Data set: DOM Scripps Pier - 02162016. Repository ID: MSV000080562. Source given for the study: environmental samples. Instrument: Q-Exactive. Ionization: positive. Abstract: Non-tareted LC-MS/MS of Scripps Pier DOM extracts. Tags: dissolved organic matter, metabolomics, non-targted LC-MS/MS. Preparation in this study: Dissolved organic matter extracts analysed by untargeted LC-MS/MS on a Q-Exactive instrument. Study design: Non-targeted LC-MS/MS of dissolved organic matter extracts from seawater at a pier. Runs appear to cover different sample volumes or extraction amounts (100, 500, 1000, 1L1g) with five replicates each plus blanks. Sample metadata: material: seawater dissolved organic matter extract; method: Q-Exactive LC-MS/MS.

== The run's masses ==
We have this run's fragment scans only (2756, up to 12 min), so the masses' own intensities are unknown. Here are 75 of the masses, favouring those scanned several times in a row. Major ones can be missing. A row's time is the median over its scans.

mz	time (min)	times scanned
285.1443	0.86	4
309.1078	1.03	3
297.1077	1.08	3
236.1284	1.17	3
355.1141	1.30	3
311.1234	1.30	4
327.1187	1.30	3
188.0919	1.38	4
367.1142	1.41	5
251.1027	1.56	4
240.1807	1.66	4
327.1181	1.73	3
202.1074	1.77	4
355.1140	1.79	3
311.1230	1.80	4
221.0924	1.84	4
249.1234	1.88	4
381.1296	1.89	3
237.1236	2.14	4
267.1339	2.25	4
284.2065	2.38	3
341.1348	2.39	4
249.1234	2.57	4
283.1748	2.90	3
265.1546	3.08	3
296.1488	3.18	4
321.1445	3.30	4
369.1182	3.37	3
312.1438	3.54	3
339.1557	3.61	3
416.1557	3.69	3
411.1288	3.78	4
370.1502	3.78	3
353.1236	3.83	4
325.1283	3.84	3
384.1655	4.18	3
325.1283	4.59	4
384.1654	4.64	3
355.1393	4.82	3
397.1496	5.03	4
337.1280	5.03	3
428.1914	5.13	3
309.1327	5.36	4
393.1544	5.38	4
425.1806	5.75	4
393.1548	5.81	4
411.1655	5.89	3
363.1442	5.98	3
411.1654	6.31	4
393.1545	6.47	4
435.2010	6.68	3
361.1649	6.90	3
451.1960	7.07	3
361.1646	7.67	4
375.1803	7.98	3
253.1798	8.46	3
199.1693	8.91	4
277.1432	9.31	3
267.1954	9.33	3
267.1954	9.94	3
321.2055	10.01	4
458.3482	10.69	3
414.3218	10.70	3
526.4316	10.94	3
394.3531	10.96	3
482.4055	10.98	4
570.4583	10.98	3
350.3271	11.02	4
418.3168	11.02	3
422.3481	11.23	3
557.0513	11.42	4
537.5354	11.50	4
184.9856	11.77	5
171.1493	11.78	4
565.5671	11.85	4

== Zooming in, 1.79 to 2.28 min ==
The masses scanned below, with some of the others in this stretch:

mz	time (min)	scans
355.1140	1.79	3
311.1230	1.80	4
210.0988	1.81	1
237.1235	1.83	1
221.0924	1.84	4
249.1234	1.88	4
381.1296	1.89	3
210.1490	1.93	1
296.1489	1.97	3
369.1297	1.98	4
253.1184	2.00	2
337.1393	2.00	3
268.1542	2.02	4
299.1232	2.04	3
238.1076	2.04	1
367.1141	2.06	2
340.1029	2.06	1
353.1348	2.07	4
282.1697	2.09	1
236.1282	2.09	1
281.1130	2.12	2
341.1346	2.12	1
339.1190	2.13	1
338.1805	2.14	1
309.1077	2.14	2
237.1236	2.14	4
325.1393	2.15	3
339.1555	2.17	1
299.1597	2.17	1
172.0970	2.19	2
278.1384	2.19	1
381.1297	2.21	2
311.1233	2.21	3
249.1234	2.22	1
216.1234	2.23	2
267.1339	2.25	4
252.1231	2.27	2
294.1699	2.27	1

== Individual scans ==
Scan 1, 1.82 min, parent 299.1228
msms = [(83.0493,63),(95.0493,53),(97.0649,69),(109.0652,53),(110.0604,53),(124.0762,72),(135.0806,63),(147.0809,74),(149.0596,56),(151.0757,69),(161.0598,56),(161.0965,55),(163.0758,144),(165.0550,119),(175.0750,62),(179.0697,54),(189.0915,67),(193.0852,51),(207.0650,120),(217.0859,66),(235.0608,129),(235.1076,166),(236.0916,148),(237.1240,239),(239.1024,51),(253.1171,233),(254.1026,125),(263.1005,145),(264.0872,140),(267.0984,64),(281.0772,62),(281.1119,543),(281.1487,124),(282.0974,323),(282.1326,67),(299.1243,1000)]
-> Likely calcium adduct ion: CaC13H25NO2S+.

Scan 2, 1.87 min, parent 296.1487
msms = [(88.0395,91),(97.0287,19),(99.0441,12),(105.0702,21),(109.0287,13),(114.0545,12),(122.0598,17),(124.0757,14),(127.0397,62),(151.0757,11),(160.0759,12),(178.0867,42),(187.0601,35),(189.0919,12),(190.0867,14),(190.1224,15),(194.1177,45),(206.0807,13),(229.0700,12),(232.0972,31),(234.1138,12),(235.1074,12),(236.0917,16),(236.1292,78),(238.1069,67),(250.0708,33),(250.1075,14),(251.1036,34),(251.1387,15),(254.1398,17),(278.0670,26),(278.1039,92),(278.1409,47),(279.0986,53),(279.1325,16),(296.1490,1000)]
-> Ion formula C15H22NO5+; adduct and structure open.
Peaks: 296.1490 precursor | 254.1398 C13H20NO4+ | 250.1075 C13H16NO4+ | 238.1069 C12H16NO4+ | 236.1292 C13H18NO3+ | 236.0917 C12H14NO4+ | 234.1138 C13H16NO3+ | 232.0972 C13H14NO3+ | 206.0807 C11H12NO3+ | 194.1177 C11H16NO2+ | 190.1224 C12H16NO+ | 190.0867 C11H12NO2+ | 189.0919 C12H13O2+ | 187.0601 C8H11O5+ | 178.0867 C10H12NO2+ | 160.0759 C10H10NO+ | 151.0757 C9H11O2+ | 127.0397 C6H7O3+ | 124.0757 C7H10NO+ | 122.0598 C7H8NO+ | 114.0545 C5H8NO2+ | 109.0287 C6H5O2+ | 105.0702 C8H9+ | 99.0441 C5H7O2+ | 97.0287 C5H5O2+ | 88.0395 C3H6NO2+

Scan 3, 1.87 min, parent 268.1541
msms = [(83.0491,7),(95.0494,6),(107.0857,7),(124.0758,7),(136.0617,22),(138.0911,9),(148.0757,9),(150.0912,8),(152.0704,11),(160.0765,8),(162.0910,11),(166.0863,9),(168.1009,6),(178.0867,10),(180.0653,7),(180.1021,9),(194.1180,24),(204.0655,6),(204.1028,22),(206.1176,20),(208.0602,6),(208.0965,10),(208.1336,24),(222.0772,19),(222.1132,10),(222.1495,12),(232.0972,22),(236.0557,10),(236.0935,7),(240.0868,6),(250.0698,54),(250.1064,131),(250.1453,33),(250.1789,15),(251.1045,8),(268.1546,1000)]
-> Ion formula C14H22NO4+; adduct and structure open.

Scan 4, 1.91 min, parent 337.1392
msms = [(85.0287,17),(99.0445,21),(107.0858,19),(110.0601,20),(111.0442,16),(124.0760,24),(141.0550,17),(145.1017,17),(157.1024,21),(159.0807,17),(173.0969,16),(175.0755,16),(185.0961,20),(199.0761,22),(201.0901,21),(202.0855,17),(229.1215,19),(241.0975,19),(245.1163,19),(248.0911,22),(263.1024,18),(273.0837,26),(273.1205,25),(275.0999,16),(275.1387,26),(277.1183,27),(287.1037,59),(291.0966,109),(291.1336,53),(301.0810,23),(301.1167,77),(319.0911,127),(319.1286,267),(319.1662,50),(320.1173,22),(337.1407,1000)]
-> Best ion formula, uncertain: C16H21N2O6+.
Peaks: 337.1407 precursor | 319.1286 C16H19N2O5+ | 291.1336 C15H19N2O4+ | 287.1037 C15H15N2O4+ | 277.1183 C14H17N2O4+ | 275.1387 C15H19N2O3+ | 263.1024 C13H15N2O4+ | 248.0911 C13H14NO4+ | 241.0975 C14H13N2O2+ | 199.0761 C13H11O2+ | 185.0961 C13H13O+ | 175.0755 C11H11O2+ | 173.0969 C12H13O+ | 159.0807 C11H11O+ | 157.1024 C12H13+ | 145.1017 C11H13+ | 141.0550 C7H9O3+ | 124.0760 C7H10NO+ | 111.0442 C6H7O2+ | 110.0601 C6H8NO+ | 107.0858 C8H11+ | 99.0445 C5H7O2+ | 85.0287 C4H5O2+

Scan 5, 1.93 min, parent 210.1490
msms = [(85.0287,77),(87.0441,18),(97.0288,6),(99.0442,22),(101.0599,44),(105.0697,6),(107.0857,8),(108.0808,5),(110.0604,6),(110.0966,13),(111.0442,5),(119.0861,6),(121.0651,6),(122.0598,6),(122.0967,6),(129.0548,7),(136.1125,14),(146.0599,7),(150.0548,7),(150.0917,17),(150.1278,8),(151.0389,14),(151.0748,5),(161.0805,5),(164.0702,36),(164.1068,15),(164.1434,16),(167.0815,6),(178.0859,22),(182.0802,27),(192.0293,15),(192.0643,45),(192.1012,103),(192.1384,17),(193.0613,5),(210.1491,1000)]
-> Best ion formula, uncertain: C12H20NO2+.

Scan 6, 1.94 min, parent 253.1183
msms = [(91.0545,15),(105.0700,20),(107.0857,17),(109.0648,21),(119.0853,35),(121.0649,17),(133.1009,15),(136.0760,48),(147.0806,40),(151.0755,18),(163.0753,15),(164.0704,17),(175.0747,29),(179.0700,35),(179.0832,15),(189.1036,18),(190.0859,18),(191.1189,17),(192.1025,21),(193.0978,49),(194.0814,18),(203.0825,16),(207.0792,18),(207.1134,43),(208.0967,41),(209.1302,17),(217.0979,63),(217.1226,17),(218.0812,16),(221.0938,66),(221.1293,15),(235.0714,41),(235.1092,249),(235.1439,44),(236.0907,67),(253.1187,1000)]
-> Best ion formula, uncertain: C12H17N2O4+.

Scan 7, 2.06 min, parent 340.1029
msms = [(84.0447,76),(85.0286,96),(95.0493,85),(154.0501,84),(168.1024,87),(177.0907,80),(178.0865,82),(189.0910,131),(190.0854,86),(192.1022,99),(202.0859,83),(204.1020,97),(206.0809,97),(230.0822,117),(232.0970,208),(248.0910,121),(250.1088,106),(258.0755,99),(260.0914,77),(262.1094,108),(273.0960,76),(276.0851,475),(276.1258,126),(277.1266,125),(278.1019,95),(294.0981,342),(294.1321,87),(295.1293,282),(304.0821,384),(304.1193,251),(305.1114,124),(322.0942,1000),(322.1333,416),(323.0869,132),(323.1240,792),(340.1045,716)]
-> Ion formula C15H18NO8+; adduct and structure open.

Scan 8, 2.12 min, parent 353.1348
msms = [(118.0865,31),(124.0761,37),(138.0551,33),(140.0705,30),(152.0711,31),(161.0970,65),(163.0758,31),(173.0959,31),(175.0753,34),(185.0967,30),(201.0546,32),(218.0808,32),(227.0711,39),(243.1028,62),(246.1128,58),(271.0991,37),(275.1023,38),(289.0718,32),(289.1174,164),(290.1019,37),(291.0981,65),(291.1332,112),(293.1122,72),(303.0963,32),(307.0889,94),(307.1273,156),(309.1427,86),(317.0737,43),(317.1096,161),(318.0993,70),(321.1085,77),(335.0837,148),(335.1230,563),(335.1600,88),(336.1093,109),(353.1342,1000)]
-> Best ion formula, uncertain: C16H21N2O7+.
Peaks: 353.1342 precursor | 336.1093 C16H18NO7+ | 335.1230 C16H19N2O6+ | 321.1085 C15H17N2O6+ | 291.1332 C15H19N2O4+ | 291.0981 C14H15N2O5+ | 290.1019 C15H16NO5+ | 289.0718 C15H13O6+ | 275.1023 C14H15N2O4+ | 246.1128 C14H16NO3+ | 243.1028 C15H15O3+ | 227.0711 C14H11O3+ | 218.0808 C12H12NO3+ | 201.0546 C12H9O3+ | 185.0967 C13H13O+ | 175.0753 C11H11O2+ | 173.0959 C12H13O+ | 163.0758 C10H11O2+ | 161.0970 C11H13O+ | 152.0711 C8H10NO2+ | 140.0705 C7H10NO2+ | 138.0551 C7H8NO2+ | 124.0761 C7H10NO+ | 118.0865 C5H12NO2+

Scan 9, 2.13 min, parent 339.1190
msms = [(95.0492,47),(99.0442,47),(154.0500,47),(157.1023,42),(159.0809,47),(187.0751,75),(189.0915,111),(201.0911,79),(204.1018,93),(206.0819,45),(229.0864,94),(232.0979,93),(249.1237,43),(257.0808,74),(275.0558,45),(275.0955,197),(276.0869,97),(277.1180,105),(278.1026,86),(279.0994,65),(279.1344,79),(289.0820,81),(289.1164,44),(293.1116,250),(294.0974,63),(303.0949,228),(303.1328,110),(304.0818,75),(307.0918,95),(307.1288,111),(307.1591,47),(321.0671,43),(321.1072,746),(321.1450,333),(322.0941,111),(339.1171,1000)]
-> Precursor loses H2O + NH3 to 304.0818. Fragments with one fitting formula: 154.0500 C7H8NO3+, 99.0442 C5H7O2+, 95.0492 C6H7O+. No formula scored well. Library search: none.

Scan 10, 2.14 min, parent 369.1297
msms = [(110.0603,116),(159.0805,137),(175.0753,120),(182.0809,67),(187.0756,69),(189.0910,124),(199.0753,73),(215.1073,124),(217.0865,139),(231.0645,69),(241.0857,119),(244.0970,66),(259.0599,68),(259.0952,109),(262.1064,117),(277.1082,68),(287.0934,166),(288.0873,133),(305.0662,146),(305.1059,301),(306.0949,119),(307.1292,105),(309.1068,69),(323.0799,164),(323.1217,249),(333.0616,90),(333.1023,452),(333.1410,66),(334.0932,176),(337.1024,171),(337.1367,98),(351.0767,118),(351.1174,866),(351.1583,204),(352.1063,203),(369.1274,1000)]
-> Precursor loses H2O + NH3 to 334.0932. Fragments with one fitting formula: 110.0603 C6H8NO+. No formula scored well. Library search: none.

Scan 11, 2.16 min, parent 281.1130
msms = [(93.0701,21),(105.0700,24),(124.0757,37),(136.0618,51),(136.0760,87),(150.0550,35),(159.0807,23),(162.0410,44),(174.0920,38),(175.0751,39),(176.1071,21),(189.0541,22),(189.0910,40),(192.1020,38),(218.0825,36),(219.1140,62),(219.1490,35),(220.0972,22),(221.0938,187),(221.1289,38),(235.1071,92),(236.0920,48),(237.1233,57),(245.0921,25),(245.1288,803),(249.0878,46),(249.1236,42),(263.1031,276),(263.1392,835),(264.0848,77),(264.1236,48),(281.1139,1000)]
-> Best ion formula, uncertain: C13H17N2O5+. Another ion of the same compound would help confirm this.

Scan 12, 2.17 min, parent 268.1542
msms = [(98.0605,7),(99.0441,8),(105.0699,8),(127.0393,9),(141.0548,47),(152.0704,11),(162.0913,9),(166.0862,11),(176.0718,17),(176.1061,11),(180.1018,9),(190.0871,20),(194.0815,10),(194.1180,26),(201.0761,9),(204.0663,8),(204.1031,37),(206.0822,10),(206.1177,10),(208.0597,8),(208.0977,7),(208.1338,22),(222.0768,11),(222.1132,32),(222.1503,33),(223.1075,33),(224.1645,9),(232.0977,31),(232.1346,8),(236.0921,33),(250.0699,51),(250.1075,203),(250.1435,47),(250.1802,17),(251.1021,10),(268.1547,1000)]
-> Ion formula C14H22NO4+; adduct and structure open.

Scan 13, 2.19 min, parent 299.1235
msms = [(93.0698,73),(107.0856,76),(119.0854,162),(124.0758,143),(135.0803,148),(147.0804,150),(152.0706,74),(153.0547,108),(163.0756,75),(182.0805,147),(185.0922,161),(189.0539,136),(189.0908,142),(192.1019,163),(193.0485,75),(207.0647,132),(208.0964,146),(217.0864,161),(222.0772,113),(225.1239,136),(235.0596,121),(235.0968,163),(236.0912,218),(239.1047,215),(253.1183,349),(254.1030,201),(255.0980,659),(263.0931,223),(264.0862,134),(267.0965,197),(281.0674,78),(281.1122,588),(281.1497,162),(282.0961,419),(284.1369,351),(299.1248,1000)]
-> Best ion formula, uncertain: C13H19N2O6+.
Peaks: 299.1248 precursor | 264.0862 C13H14NO5+ | 255.0980 C11H15N2O5+ | 254.1030 C12H16NO5+ | 253.1183 C12H17N2O4+ | 236.0912 C12H14NO4+ | 235.0596 C12H11O5+ | 225.1239 C11H17N2O3+ | 222.0772 C11H12NO4+ | 208.0964 C11H14NO3+ | 207.0647 C11H11O4+ | 192.1019 C11H14NO2+ | 189.0908 C12H13O2+ | 189.0539 C11H9O3+ | 185.0922 C8H13N2O3+ | 182.0805 C9H12NO3+ | 163.0756 C10H11O2+ | 153.0547 C8H9O3+ | 152.0706 C8H10NO2+ | 147.0804 C10H11O+ | 135.0803 C9H11O+ | 124.0758 C7H10NO+ | 119.0854 C9H11+ | 107.0856 C8H11+ | 93.0698 C7H9+

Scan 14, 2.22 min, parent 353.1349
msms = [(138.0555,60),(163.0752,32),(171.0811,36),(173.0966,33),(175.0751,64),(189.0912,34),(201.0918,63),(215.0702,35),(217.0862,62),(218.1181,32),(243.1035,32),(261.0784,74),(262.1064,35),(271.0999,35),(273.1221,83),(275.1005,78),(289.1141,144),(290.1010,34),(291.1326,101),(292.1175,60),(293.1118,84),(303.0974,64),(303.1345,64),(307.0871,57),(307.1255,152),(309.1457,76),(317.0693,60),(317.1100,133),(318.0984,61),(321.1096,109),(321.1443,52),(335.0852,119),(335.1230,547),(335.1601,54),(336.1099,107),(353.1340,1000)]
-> Best ion formula, uncertain: C16H21N2O7+.
Peaks: 353.1340 precursor | 335.1230 C16H19N2O6+ | 321.1096 C15H17N2O6+ | 318.0984 C16H16NO6+ | 309.1457 C15H21N2O5+ | 303.0974 C15H15N2O5+ | 292.1175 C15H18NO5+ | 275.1005 C11H17NO7+• | 273.1221 C12H19NO6+• | 218.1181 C13H16NO2+ | 217.0862 C13H13O3+ | 215.0702 C13H11O3+ | 201.0918 C13H13O2+ | 189.0912 C12H13O2+ | 175.0751 C11H11O2+ | 173.0966 C12H13O+ | 171.0811 C12H11O+ | 163.0752 C10H11O2+ | 138.0555 C7H8NO2+

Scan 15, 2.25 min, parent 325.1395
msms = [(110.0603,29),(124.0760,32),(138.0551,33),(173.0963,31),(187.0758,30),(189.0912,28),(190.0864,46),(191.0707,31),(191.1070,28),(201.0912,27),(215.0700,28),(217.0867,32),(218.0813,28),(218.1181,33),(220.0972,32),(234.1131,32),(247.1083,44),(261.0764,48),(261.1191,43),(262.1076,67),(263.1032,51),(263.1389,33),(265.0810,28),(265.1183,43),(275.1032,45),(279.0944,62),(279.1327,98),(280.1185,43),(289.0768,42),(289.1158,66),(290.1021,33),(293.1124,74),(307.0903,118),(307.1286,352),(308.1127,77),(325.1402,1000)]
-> C15H21N2O6+; most likely C15H20N2O6 as [M+H]+. No structure assigned.
Peaks: 325.1402 precursor | 308.1127 C15H18NO6+ | 307.1286 C15H19N2O5+ | 293.1124 C14H17N2O5+ | 290.1021 C15H16NO5+ | 280.1185 C14H18NO5+ | 275.1032 C14H15N2O4+ | 265.1183 C13H17N2O4+ | 263.1389 C14H19N2O3+ | 263.1032 C13H15N2O4+ | 262.1076 C14H16NO4+ | 261.0764 C14H13O5+ | 247.1083 C13H15N2O3+ | 234.1131 C13H16NO3+ | 220.0972 C12H14NO3+ | 218.1181 C13H16NO2+ | 218.0813 C12H12NO3+ | 217.0867 C13H13O3+ | 215.0700 C13H11O3+ | 201.0912 C13H13O2+ | 191.1070 C12H15O2+ | 191.0707 C11H11O3+ | 190.0864 C11H12NO2+ | 189.0912 C12H13O2+ | 187.0758 C12H11O2+ | 173.0963 C12H13O+ | 138.0551 C7H8NO2+ | 124.0760 C7H10NO+ | 110.0603 C6H8NO+

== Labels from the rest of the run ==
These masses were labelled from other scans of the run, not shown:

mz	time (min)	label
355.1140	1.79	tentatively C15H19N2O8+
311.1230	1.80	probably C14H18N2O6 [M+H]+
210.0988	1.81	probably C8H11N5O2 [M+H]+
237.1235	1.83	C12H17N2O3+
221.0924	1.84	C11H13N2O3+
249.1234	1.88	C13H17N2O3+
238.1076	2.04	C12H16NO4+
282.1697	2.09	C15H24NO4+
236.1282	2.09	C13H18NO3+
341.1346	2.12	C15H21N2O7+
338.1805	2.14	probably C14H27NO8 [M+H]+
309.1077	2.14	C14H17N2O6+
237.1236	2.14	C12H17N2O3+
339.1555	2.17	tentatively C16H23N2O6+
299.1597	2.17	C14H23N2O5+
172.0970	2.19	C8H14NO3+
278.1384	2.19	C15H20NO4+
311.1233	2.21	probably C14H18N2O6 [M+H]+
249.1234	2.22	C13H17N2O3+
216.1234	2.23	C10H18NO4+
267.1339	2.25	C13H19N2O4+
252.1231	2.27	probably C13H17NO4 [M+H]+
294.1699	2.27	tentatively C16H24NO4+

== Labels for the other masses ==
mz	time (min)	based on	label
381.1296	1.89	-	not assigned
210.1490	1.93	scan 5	tentatively C12H20NO2+
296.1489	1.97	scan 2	C15H22NO5+
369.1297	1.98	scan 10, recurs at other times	not assigned (perhaps background, or a peak's tail)
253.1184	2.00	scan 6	tentatively C12H17N2O4+
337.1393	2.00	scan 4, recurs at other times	tentatively C16H21N2O6+ (perhaps background, or a peak's tail)
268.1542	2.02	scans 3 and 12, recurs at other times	probably C14H22NO4+ (perhaps background, or a peak's tail)
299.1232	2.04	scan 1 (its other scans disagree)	probably a calcium adduct ion
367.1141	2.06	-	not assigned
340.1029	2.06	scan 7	probably C15H18NO8+
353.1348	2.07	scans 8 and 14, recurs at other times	tentatively C16H21N2O7+ (perhaps background, or a peak's tail)
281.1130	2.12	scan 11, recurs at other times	tentatively C13H17N2O5+ (perhaps background, or a peak's tail)
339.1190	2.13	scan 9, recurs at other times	not assigned (perhaps background, or a peak's tail)
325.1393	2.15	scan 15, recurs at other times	probably C15H20N2O6 [M+H]+ (perhaps background, or a peak's tail)
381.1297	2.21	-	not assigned